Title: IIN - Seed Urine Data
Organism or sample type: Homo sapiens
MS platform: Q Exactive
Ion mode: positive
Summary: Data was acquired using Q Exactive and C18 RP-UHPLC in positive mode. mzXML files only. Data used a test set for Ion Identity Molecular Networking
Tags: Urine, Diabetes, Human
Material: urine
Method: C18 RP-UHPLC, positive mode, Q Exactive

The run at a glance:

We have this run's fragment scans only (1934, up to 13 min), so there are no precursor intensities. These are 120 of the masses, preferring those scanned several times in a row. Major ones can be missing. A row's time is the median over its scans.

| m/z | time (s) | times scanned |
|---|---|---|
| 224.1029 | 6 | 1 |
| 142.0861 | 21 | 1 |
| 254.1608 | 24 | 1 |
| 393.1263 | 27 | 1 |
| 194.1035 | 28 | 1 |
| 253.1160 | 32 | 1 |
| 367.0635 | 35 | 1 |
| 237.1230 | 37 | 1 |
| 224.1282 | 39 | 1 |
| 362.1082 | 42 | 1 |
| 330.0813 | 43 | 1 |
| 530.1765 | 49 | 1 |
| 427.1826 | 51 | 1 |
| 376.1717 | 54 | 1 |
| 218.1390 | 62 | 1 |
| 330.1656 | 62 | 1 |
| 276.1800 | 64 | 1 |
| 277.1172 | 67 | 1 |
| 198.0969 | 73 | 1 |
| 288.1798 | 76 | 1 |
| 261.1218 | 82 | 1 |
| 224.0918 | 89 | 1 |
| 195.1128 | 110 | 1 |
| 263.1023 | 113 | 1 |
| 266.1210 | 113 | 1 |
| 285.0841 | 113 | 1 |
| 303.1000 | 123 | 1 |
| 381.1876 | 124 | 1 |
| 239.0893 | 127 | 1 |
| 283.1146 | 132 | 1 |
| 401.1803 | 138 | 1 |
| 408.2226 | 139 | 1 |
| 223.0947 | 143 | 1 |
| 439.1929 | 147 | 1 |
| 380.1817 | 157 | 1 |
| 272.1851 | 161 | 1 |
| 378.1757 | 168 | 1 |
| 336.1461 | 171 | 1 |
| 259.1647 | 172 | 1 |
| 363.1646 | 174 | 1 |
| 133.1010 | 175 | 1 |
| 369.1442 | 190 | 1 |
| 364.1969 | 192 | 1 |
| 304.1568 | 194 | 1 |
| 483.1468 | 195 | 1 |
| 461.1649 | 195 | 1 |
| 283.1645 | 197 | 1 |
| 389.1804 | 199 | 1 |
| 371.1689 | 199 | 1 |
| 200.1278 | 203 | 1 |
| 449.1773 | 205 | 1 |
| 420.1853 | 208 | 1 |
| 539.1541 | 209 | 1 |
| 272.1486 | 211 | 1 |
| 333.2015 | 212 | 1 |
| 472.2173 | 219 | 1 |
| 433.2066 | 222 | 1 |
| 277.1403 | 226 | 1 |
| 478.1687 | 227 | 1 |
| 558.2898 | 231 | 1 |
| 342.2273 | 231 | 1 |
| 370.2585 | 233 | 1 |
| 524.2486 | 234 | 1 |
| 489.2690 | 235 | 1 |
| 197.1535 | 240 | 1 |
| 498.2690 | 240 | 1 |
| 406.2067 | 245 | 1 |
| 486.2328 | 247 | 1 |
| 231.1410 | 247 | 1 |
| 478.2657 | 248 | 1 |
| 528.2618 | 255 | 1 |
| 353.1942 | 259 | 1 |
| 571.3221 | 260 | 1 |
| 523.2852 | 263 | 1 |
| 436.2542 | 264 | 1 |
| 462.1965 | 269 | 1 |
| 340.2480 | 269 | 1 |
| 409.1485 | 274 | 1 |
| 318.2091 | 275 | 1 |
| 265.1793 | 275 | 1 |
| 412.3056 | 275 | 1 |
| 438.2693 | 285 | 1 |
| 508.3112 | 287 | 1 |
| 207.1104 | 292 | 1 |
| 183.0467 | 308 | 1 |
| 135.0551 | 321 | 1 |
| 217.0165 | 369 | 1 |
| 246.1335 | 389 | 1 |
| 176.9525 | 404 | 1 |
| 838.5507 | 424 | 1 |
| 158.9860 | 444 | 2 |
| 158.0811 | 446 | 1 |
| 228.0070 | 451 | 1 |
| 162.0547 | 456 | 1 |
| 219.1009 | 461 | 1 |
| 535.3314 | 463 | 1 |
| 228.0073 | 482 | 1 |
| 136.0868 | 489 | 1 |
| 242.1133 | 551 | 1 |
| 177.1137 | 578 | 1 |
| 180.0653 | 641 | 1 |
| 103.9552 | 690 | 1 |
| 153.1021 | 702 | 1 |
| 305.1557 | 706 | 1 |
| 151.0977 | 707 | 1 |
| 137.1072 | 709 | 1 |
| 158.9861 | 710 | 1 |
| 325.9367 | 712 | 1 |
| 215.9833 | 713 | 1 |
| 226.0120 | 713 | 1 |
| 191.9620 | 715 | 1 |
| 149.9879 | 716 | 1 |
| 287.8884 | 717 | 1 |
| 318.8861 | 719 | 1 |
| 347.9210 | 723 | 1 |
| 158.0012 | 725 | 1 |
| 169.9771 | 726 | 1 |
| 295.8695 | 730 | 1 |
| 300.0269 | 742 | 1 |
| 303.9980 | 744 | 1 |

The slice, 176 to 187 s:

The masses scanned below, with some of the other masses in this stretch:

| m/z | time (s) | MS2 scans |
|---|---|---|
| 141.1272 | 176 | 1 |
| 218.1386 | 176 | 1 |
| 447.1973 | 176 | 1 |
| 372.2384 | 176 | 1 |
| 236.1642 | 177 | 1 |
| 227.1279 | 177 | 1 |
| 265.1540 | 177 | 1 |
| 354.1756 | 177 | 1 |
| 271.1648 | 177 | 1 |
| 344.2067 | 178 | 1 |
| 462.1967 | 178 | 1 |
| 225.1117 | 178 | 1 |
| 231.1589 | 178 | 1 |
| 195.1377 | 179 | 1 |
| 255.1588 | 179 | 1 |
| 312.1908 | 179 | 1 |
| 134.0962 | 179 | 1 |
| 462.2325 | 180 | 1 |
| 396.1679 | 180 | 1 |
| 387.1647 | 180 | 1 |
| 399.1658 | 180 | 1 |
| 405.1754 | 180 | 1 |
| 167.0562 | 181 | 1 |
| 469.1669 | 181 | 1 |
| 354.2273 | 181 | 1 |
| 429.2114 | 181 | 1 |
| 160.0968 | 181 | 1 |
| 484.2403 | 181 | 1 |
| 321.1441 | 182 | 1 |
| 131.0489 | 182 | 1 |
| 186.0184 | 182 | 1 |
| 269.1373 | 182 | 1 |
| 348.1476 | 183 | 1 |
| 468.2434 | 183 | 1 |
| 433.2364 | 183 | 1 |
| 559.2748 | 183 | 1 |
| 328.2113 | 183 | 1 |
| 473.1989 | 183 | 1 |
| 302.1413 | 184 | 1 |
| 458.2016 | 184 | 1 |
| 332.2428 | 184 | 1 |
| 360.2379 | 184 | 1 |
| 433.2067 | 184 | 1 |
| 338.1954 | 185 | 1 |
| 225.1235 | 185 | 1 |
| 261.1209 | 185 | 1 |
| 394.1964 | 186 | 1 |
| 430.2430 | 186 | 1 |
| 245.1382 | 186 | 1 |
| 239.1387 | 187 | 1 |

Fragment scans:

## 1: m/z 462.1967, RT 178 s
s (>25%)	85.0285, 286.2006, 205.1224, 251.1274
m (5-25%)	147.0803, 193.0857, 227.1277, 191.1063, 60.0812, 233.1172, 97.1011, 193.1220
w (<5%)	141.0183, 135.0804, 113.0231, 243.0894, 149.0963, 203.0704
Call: Ion formula C20H32NO11+; adduct and structure open. Estimated probability 0.93.
Peaks: 286.2006: C15H28NO4+; 251.1274: C14H19O4+; 233.1172: C14H17O3+; 227.1277: C12H19O4+; 205.1224: C13H17O2+; 193.1220: C12H17O2+; 193.0857: C11H13O3+; 191.1063: C12H15O2+; 147.0803: C10H11O+; 141.0183: C6H5O4+; 135.0804: C9H11O+; 97.1011: C7H13+; 85.0285: C4H5O2+

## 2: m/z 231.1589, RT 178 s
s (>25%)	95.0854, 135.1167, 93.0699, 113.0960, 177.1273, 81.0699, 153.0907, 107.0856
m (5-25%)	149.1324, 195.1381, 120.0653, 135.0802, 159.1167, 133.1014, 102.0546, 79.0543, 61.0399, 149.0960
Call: Likely formula C12H22O4 ([M+H]+, ion C12H23O4+). Estimated probability 0.96.
Peaks: 195.1381: C12H19O2+; 177.1273: C12H17O+; 159.1167: C12H15+; 153.0907: C9H13O2+; 149.1324: C11H17+; 149.0960: C10H13O+; 135.1167: C10H15+; 135.0802: C9H11O+; 133.1014: C10H13+; 113.0960: C7H13O+; 107.0856: C8H11+; 95.0854: C7H11+; 93.0699: C7H9+; 81.0699: C6H9+; 79.0543: C6H7+

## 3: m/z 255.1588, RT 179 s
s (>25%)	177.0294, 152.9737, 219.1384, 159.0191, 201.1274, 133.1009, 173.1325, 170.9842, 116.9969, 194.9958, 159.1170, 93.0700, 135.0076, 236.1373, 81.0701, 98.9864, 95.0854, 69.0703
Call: Ion formula C14H23O4+; adduct and structure open. Estimated probability 0.99.
Peaks: 219.1384: C14H19O2+; 201.1274: C14H17O+; 173.1325: C13H17+; 159.1170: C12H15+; 133.1009: C10H13+; 95.0854: C7H11+; 93.0700: C7H9+; 81.0701: C6H9+; 69.0703: C5H9+

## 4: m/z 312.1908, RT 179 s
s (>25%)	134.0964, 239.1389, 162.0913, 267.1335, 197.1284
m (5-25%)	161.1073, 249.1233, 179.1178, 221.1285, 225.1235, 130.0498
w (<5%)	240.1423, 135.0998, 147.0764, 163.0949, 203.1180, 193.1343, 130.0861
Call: Ion formula probably C15H26N3O4+. Another ion of the same compound would help confirm this. Estimated probability 0.74.
Peaks: 267.1335: C13H19N2O4+; 249.1233: C13H17N2O3+; 239.1389: C12H19N2O3+; 225.1235: C11H17N2O3+; 221.1285: C12H17N2O2+; 197.1284: C10H17N2O2+; 179.1178: C10H15N2O+; 162.0913: C10H12NO+; 161.1073: C10H13N2+; 134.0964: C9H12N+; 130.0498: C5H8NO3+

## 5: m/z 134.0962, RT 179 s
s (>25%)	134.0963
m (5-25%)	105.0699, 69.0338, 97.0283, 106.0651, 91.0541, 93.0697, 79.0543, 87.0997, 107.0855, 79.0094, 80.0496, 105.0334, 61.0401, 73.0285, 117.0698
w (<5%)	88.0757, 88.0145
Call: Ion formula C9H12N+; adduct and structure open. Possibly formed in the source. Estimated probability 0.99.
Peaks: 134.0963: C9H12N+ (precursor); 117.0698: C9H9+; 107.0855: C8H11+; 106.0651: C7H8N+; 105.0699: C8H9+; 93.0697: C7H9+; 91.0541: C7H7+; 80.0496: C5H6N+; 79.0543: C6H7+

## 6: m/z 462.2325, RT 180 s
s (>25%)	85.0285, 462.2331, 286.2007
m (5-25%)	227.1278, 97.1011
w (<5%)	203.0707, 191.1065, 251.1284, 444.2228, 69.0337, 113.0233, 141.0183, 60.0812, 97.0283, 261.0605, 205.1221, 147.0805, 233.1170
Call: Ion formula C21H36NO10+; adduct and structure open. Estimated probability 0.99.
Peaks: 462.2331: C21H36NO10+ (precursor); 444.2228: C21H34NO9+; 286.2007: C15H28NO4+; 251.1284: C14H19O4+; 227.1278: C12H19O4+; 203.0707: C12H11O3+; 191.1065: C12H15O2+; 97.1011: C7H13+; 85.0285: C4H5O2+

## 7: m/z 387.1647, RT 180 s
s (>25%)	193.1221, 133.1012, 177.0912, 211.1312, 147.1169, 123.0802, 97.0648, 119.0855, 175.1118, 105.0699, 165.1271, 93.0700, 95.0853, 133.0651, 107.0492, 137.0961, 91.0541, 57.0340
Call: Ion formula probably C18H27O9+. Estimated probability 0.76.
Peaks: 193.1221: C12H17O2+; 177.0912: C11H13O2+; 175.1118: C12H15O+; 165.1271: C11H17O+; 147.1169: C11H15+; 137.0961: C9H13O+; 133.1012: C10H13+; 133.0651: C9H9O+; 123.0802: C8H11O+; 119.0855: C9H11+; 107.0492: C7H7O+; 105.0699: C8H9+; 97.0648: C6H9O+; 95.0853: C7H11+; 93.0700: C7H9+; 91.0541: C7H7+; 57.0340: C3H5O+

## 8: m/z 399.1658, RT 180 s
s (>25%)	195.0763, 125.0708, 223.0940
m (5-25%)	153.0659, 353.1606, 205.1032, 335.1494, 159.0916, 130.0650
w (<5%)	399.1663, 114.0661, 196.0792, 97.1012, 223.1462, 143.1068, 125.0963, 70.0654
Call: Likely formula C20H22N4O5 ([M+H]+, ion C20H23N4O5+). Estimated probability 1.00.
Chance of each structure for C20H22N4O5 [M+H]+: O=C(CC1NC(=O)C2CCCN2C1=O)NC(Cc1c[nH]c2ccccc12)C(=O)O (in silico) (0.21); none of these (0.79)
Peaks: 399.1663: C20H23N4O5+ (precursor); 353.1606: C19H21N4O3+; 335.1494: C19H19N4O2+; 195.0763: C9H11N2O3+; 159.0916: C10H11N2+; 153.0659: C7H9N2O2+; 130.0650: C9H8N+; 125.0708: C6H9N2O+; 114.0661: C4H8N3O+; 97.1012: C7H13+

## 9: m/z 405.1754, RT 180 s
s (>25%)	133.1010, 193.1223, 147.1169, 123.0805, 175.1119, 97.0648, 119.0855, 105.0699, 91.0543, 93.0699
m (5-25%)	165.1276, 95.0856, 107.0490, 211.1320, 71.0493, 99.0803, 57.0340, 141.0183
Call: Likely formula C18H28O10 ([M+H]+, ion C18H29O10+). Estimated probability 0.85.
Peaks: 211.1320: C12H19O3+; 193.1223: C12H17O2+; 175.1119: C12H15O+; 165.1276: C11H17O+; 147.1169: C11H15+; 141.0183: C6H5O4+; 133.1010: C10H13+; 123.0805: C8H11O+; 119.0855: C9H11+; 107.0490: C7H7O+; 105.0699: C8H9+; 99.0803: C6H11O+; 97.0648: C6H9O+; 95.0856: C7H11+; 93.0699: C7H9+; 91.0543: C7H7+; 71.0493: C4H7O+; 57.0340: C3H5O+

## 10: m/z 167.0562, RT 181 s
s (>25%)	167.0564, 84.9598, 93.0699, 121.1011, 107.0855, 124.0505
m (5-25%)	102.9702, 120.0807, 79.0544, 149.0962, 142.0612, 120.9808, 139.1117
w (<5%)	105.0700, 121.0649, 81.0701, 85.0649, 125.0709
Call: Likely formula C6H6N4O2 ([M+H]+, ion C6H7N4O2+). Some main peaks are unassigned, so the spectrum may be mixed.

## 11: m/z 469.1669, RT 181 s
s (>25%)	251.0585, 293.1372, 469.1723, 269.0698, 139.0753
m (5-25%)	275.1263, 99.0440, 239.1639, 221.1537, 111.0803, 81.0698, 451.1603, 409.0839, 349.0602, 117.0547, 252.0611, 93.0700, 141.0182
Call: Small ions: 117.0547 C5H9O3+, 111.0803 C7H11O+, 99.0440 C5H7O2+, 93.0700 C7H9+, 81.0698 C6H9+.

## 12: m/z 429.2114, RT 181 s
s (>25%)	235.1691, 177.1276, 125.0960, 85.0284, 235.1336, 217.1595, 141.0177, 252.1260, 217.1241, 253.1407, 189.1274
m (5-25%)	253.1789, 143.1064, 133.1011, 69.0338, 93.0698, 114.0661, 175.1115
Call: Likely formula C21H32O9 ([M+H]+, ion C21H33O9+). Estimated probability 0.88.
Peaks: 253.1789: C15H25O3+; 235.1691: C15H23O2+; 235.1336: C14H19O3+; 217.1595: C15H21O+; 189.1274: C13H17O+; 177.1276: C12H17O+; 175.1115: C12H15O+; 143.1064: C8H15O2+; 141.0177: C6H5O4+; 133.1011: C10H13+; 125.0960: C8H13O+; 93.0698: C7H9+; 85.0284: C4H5O2+; 69.0338: C4H5O+

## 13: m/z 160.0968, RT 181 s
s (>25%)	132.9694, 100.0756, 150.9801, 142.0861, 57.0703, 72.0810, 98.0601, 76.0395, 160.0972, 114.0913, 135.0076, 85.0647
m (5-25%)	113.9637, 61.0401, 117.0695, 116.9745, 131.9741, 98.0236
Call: Likely formula C7H13NO3 ([M+H]+, ion C7H14NO3+). Estimated probability 0.99.
Chance of each structure for C7H13NO3 [M+H]+: Gly-C5:0, CCCCC(=O)NCC(=O)O (0.07); Isovalerylglycine, CC(C)CC(=O)NCC(=O)O (0.04); 2-methylbutyrylglycine, CCC(C)C(=O)NCC(=O)O (0.03); none of these (0.86)
Peaks: 160.0972: C7H14NO3+ (precursor); 142.0861: C7H12NO2+; 114.0913: C6H12NO+; 100.0756: C5H10NO+; 98.0601: C5H8NO+; 98.0236: C4H4NO2+; 85.0647: C5H9O+; 76.0395: C2H6NO2+; 72.0810: C4H10N+; 57.0703: C4H9+

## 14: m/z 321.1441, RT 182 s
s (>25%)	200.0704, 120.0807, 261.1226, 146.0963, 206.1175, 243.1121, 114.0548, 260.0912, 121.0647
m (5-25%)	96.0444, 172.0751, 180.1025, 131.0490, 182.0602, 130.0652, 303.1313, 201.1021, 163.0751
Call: Level 3: related to the [M+H]+ ion of Aspartame, COC(=O)C(Cc1ccccc1)NC(=O)C(N)CC(=O)O, with +C2H2 (+26.0157 Da). That gives C16H20N2O5 ([M+H]+). Reads as C2H2 more (two carbons and a double bond). The scaffold is a hypothesis.
Peaks: 261.1226: C14H17N2O3+; 260.0912: C14H14NO4+; 243.1121: C14H15N2O2+; 206.1175: C12H16NO2+; 201.1021: C12H13N2O+; 200.0704: C12H10NO2+; 180.1025: C10H14NO2+; 172.0751: C11H10NO+; 163.0751: C10H11O2+; 146.0963: C10H12N+; 131.0490: C9H7O+; 130.0652: C9H8N+; 121.0647: C8H9O+; 120.0807: C8H10N+; 114.0548: C5H8NO2+

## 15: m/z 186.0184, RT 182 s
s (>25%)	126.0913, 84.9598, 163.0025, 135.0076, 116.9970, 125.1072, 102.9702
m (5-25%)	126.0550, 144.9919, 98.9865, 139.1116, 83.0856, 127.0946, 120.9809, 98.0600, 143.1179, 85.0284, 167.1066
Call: No confident match or formula.

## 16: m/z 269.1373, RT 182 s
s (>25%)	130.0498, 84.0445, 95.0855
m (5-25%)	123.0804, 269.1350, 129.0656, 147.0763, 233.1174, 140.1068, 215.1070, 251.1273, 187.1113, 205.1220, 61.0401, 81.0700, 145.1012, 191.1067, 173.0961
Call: Ion formula probably C14H21O5+. A better scan would help confirm this. Some main peaks are unassigned, so the spectrum may be mixed.

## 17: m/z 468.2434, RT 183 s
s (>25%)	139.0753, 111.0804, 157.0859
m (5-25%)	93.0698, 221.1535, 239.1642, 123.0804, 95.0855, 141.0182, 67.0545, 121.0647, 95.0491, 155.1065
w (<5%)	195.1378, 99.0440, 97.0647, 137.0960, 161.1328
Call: Likely formula C20H34O11 ([M+NH4]+, ion C20H38NO11+). Estimated probability 0.99.
Peaks: 239.1642: C14H23O3+; 221.1535: C14H21O2+; 195.1378: C12H19O2+; 157.0859: C8H13O3+; 155.1065: C9H15O2+; 141.0182: C6H5O4+; 139.0753: C8H11O2+; 123.0804: C8H11O+; 121.0647: C8H9O+; 111.0804: C7H11O+; 99.0440: C5H7O2+; 97.0647: C6H9O+; 95.0855: C7H11+; 95.0491: C6H7O+; 93.0698: C7H9+; 67.0545: C5H7+

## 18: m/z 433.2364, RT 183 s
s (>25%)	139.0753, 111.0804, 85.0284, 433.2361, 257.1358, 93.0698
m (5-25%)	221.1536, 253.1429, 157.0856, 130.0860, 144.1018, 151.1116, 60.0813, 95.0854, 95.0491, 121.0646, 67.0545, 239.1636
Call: Likely formula C20H36N2O6S ([M+H]+, ion C20H37N2O6S+). A better scan would help confirm this. Estimated probability 0.86.
Chance of each structure for C20H36N2O6S [M+H]+: CCCCCC=CC(CC(=O)OC(CC(=O)[O-])C[N+](C)(C)C)SCC(N)C(=O)O (in silico) (0.12); CCCCCC=CC(CC(=O)OC(CCC(=O)[O-])[N+](C)(C)C)SCC(N)C(=O)O (in silico) (0.03); none of these (0.85)
Peaks: 433.2361: C20H37N2O6S+ (precursor); 257.1358: C17H21S+; 253.1429: C14H21O4+; 239.1636: C14H23O3+; 221.1536: C14H21O2+; 157.0856: C8H13O3+; 151.1116: C10H15O+; 144.1018: C7H14NO2+; 139.0753: C8H11O2+; 130.0860: C6H12NO2+; 121.0646: C8H9O+; 111.0804: C7H11O+; 95.0854: C7H11+; 95.0491: C6H7O+; 93.0698: C7H9+; 85.0284: C4H5O2+; 67.0545: C5H7+; 60.0813: C3H10N+

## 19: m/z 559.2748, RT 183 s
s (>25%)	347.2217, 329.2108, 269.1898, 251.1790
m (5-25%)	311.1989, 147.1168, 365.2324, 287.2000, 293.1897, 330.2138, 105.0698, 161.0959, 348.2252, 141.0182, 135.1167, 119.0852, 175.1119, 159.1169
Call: Likely formula C27H42O12 ([M+H]+, ion C27H43O12+). Estimated probability 0.94.
Peaks: 365.2324: C21H33O5+; 347.2217: C21H31O4+; 329.2108: C21H29O3+; 293.1897: C21H25O+; 287.2000: C19H27O2+; 269.1898: C19H25O+; 251.1790: C19H23+; 175.1119: C12H15O+; 161.0959: C11H13O+; 159.1169: C12H15+; 147.1168: C11H15+; 141.0182: C6H5O4+; 135.1167: C10H15+; 119.0852: C9H11+; 105.0698: C8H9+

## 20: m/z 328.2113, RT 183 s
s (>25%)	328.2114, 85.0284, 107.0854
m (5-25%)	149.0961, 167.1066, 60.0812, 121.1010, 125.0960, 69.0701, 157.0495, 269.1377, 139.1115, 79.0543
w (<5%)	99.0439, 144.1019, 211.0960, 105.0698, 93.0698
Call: acylcarnitine; CAR 10:2;O; C17H29NO5; [M+H]+.
Peaks: 328.2114: C17H30NO5+ (precursor); 269.1377: C14H21O5+; 211.0960: C11H15O4+; 167.1066: C10H15O2+; 157.0495: C7H9O4+; 149.0961: C10H13O+; 144.1019: C7H14NO2+; 139.1115: C9H15O+; 125.0960: C8H13O+; 121.1010: C9H13+; 107.0854: C8H11+; 105.0698: C8H9+; 99.0439: C5H7O2+; 93.0698: C7H9+; 85.0284: C4H5O2+; 79.0543: C6H7+; 69.0701: C5H9+; 60.0812: C3H10N+

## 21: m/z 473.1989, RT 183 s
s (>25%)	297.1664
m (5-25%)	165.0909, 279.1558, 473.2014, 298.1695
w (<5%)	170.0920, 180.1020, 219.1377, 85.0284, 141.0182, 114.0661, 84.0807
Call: Elutes with scan 17, and together they fit one molecule, C20H34O11, as [M+NH4]+ there and [M+Na]+ here. So this ion is probably C20H34NaO11+.
Peaks: 473.2014: C20H34NaO11+ (precursor); 297.1664: C14H26NaO5+; 279.1558: C14H24NaO4+; 165.0909: C10H13O2+

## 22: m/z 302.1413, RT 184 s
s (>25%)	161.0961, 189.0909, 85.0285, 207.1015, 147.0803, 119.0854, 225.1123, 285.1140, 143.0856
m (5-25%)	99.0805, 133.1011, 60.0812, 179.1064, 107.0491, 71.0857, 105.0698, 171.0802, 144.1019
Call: Ion formula C14H24NO4S+; adduct and structure open. Estimated probability 0.92.
Peaks: 225.1123: C12H17O4+; 207.1015: C12H15O3+; 189.0909: C12H13O2+; 179.1064: C11H15O2+; 171.0802: C12H11O+; 161.0961: C11H13O+; 147.0803: C10H11O+; 143.0856: C11H11+; 133.1011: C10H13+; 119.0854: C9H11+; 107.0491: C7H7O+; 105.0698: C8H9+; 99.0805: C6H11O+; 85.0285: C4H5O2+; 71.0857: C5H11+

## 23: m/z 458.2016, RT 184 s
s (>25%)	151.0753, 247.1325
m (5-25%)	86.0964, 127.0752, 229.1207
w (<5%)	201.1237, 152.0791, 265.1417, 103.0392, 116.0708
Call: Likely formula C21H28O10 ([M+NH4]+, ion C21H32NO10+). Estimated probability 0.97.
Chance of each structure for C21H28O10 [M+NH4]+: gamma-CEHC glucuronide, Cc1c(OC2OC(C(=O)O)C(O)C(O)C2O)cc2c(c1C)OC(C)(CCC(=O)O)CC2 (0.45); none of these (0.55)
Peaks: 247.1325: C15H19O3+; 151.0753: C9H11O2+; 127.0752: C7H11O2+

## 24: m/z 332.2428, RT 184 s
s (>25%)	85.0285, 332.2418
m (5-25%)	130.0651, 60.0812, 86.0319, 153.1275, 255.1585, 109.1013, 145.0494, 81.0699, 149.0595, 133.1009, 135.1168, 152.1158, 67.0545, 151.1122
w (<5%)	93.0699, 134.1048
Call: Lipid: CAR 10:0;O (C17H33NO5, [M+H]+). Only the carbons, unsaturation and extra oxygens of the chain are known.
Peaks: 332.2418: C17H34NO5+ (precursor); 255.1585: C14H23O4+; 153.1275: C10H17O+; 151.1122: C10H15O+; 149.0595: C9H9O2+; 145.0494: C6H9O4+; 135.1168: C10H15+; 133.1009: C10H13+; 130.0651: C9H8N+; 109.1013: C8H13+; 93.0699: C7H9+; 85.0285: C4H5O2+; 81.0699: C6H9+; 67.0545: C5H7+; 60.0812: C3H10N+

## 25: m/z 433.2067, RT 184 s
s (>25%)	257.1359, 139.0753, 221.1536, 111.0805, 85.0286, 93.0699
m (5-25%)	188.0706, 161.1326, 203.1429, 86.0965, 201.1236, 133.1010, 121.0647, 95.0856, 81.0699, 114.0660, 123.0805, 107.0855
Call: Small ions: 161.1326 C12H17+, 133.1010 C10H13+, 123.0805 C8H11O+, 121.0647 C8H9O+, 114.0660 C4H8N3O+, 111.0805 C7H11O+, 107.0855 C8H11+, 95.0856 C7H11+, 93.0699 C7H9+, 86.0965 C5H12N+, 85.0286 C4H5O2+, 81.0699 C6H9+.

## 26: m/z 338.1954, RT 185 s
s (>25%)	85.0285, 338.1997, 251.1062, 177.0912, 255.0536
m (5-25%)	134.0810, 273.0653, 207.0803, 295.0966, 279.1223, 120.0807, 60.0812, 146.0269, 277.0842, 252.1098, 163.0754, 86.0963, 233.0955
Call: Likely formula C18H27NO5 ([M+H]+, ion C18H28NO5+). A better scan would help confirm this. Estimated probability 0.75.
Peaks: 338.1997: C18H28NO5+ (precursor); 279.1223: C15H19O5+; 207.0803: C15H11O+; 177.0912: C11H13O2+; 163.0754: C10H11O2+; 134.0810: C5H12NO3+; 120.0807: C8H10N+; 86.0963: C5H12N+; 85.0285: C4H5O2+; 60.0812: C3H10N+

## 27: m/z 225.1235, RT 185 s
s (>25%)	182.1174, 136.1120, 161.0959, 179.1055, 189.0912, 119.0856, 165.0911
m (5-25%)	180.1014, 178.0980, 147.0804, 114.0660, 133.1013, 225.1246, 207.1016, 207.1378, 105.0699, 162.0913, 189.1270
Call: Likely formula C11H16N2O3 ([M+H]+, ion C11H17N2O3+). Estimated probability 0.91.
Peaks: 225.1246: C11H17N2O3+ (precursor); 182.1174: C10H16NO2+; 180.1014: C10H14NO2+; 165.0911: C10H13O2+; 162.0913: C10H12NO+; 147.0804: C10H11O+; 136.1120: C9H14N+; 133.1013: C10H13+; 119.0856: C9H11+; 105.0699: C8H9+

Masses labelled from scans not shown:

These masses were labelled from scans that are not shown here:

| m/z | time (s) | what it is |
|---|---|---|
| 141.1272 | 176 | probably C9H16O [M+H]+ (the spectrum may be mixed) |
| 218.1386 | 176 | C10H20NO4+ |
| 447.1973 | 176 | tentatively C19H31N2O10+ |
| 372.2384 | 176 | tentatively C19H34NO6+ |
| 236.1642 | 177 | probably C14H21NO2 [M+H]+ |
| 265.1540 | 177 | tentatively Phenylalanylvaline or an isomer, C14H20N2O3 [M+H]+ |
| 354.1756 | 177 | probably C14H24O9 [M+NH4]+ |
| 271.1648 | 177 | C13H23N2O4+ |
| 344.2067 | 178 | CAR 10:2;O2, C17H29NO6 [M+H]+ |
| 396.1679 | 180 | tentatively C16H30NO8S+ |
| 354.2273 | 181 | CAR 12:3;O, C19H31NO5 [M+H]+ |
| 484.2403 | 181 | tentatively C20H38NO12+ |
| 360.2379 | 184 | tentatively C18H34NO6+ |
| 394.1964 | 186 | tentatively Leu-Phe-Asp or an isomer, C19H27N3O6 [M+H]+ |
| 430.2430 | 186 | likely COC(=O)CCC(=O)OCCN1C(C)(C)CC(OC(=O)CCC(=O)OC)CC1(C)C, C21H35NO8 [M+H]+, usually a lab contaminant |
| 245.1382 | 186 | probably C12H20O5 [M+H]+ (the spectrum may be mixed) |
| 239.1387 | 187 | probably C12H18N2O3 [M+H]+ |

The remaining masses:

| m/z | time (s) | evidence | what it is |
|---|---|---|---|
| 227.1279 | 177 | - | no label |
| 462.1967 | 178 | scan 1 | C20H32NO11+ |
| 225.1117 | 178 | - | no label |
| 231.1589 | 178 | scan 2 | probably C12H22O4 [M+H]+ |
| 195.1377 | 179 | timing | probably [M+H-2H2O]+ of the molecule that gives 231.1589 (C12H22O4) |
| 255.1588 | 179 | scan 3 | C14H23O4+ |
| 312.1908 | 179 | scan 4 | tentatively C15H26N3O4+ |
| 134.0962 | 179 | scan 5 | C9H12N+ |
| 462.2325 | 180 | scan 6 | C21H36NO10+ |
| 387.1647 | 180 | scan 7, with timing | probably [M+H-H2O]+ of the molecule that gives 405.1754 (C18H28O10) |
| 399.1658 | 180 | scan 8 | probably C20H22N4O5 [M+H]+ |
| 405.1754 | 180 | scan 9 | probably C18H28O10 [M+H]+ |
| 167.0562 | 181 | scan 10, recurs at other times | probably C6H6N4O2 [M+H]+ (the spectrum may be mixed) (perhaps background, or a peak's tail) |
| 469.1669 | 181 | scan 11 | no label |
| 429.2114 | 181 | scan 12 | probably C21H32O9 [M+H]+ |
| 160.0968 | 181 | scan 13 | probably C7H13NO3 [M+H]+ |
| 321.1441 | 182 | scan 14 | probably C16H20N2O5 [M+H]+ |
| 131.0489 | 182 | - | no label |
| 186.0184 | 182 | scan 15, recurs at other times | no label (perhaps background, or a peak's tail) |
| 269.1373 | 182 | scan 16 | tentatively C14H21O5+ (the spectrum may be mixed) |
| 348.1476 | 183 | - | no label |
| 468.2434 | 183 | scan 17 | probably C20H34O11 [M+NH4]+ |
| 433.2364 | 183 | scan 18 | probably C20H36N2O6S [M+H]+ |
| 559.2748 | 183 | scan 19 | probably C27H42O12 [M+H]+ |
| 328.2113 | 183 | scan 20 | CAR 10:2;O, C17H29NO5 [M+H]+ |
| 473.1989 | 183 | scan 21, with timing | probably [M+Na]+ of the molecule that gives 468.2434 (C20H34O11) |
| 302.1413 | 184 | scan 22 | C14H24NO4S+ |
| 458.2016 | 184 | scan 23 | probably C21H28O10 [M+NH4]+ |
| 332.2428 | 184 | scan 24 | CAR 10:0;O, C17H33NO5 [M+H]+ |
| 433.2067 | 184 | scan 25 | no label |
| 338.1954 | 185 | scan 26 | probably C18H27NO5 [M+H]+ |
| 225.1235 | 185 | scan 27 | probably C11H16N2O3 [M+H]+ |
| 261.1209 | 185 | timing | probably [M+Na]+ of the molecule that gives 239.1387 (C12H18N2O3) |

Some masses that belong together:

- At 178 s, 2 masses probably come from one molecule, C12H22O4: 231.1589 [M+H]+ and 195.1377 [M+H-2H2O]+.
- At 180 s, 2 masses probably come from one molecule, C18H28O10: 405.1754 [M+H]+ and 387.1647 [M+H-H2O]+.
- At 183 s, 2 masses probably come from one molecule, C20H34O11: 468.2434 [M+NH4]+ and 473.1989 [M+Na]+.
- At 187 s, 2 masses probably come from one molecule, C12H18N2O3: 239.1387 [M+H]+ and 261.1209 [M+Na]+.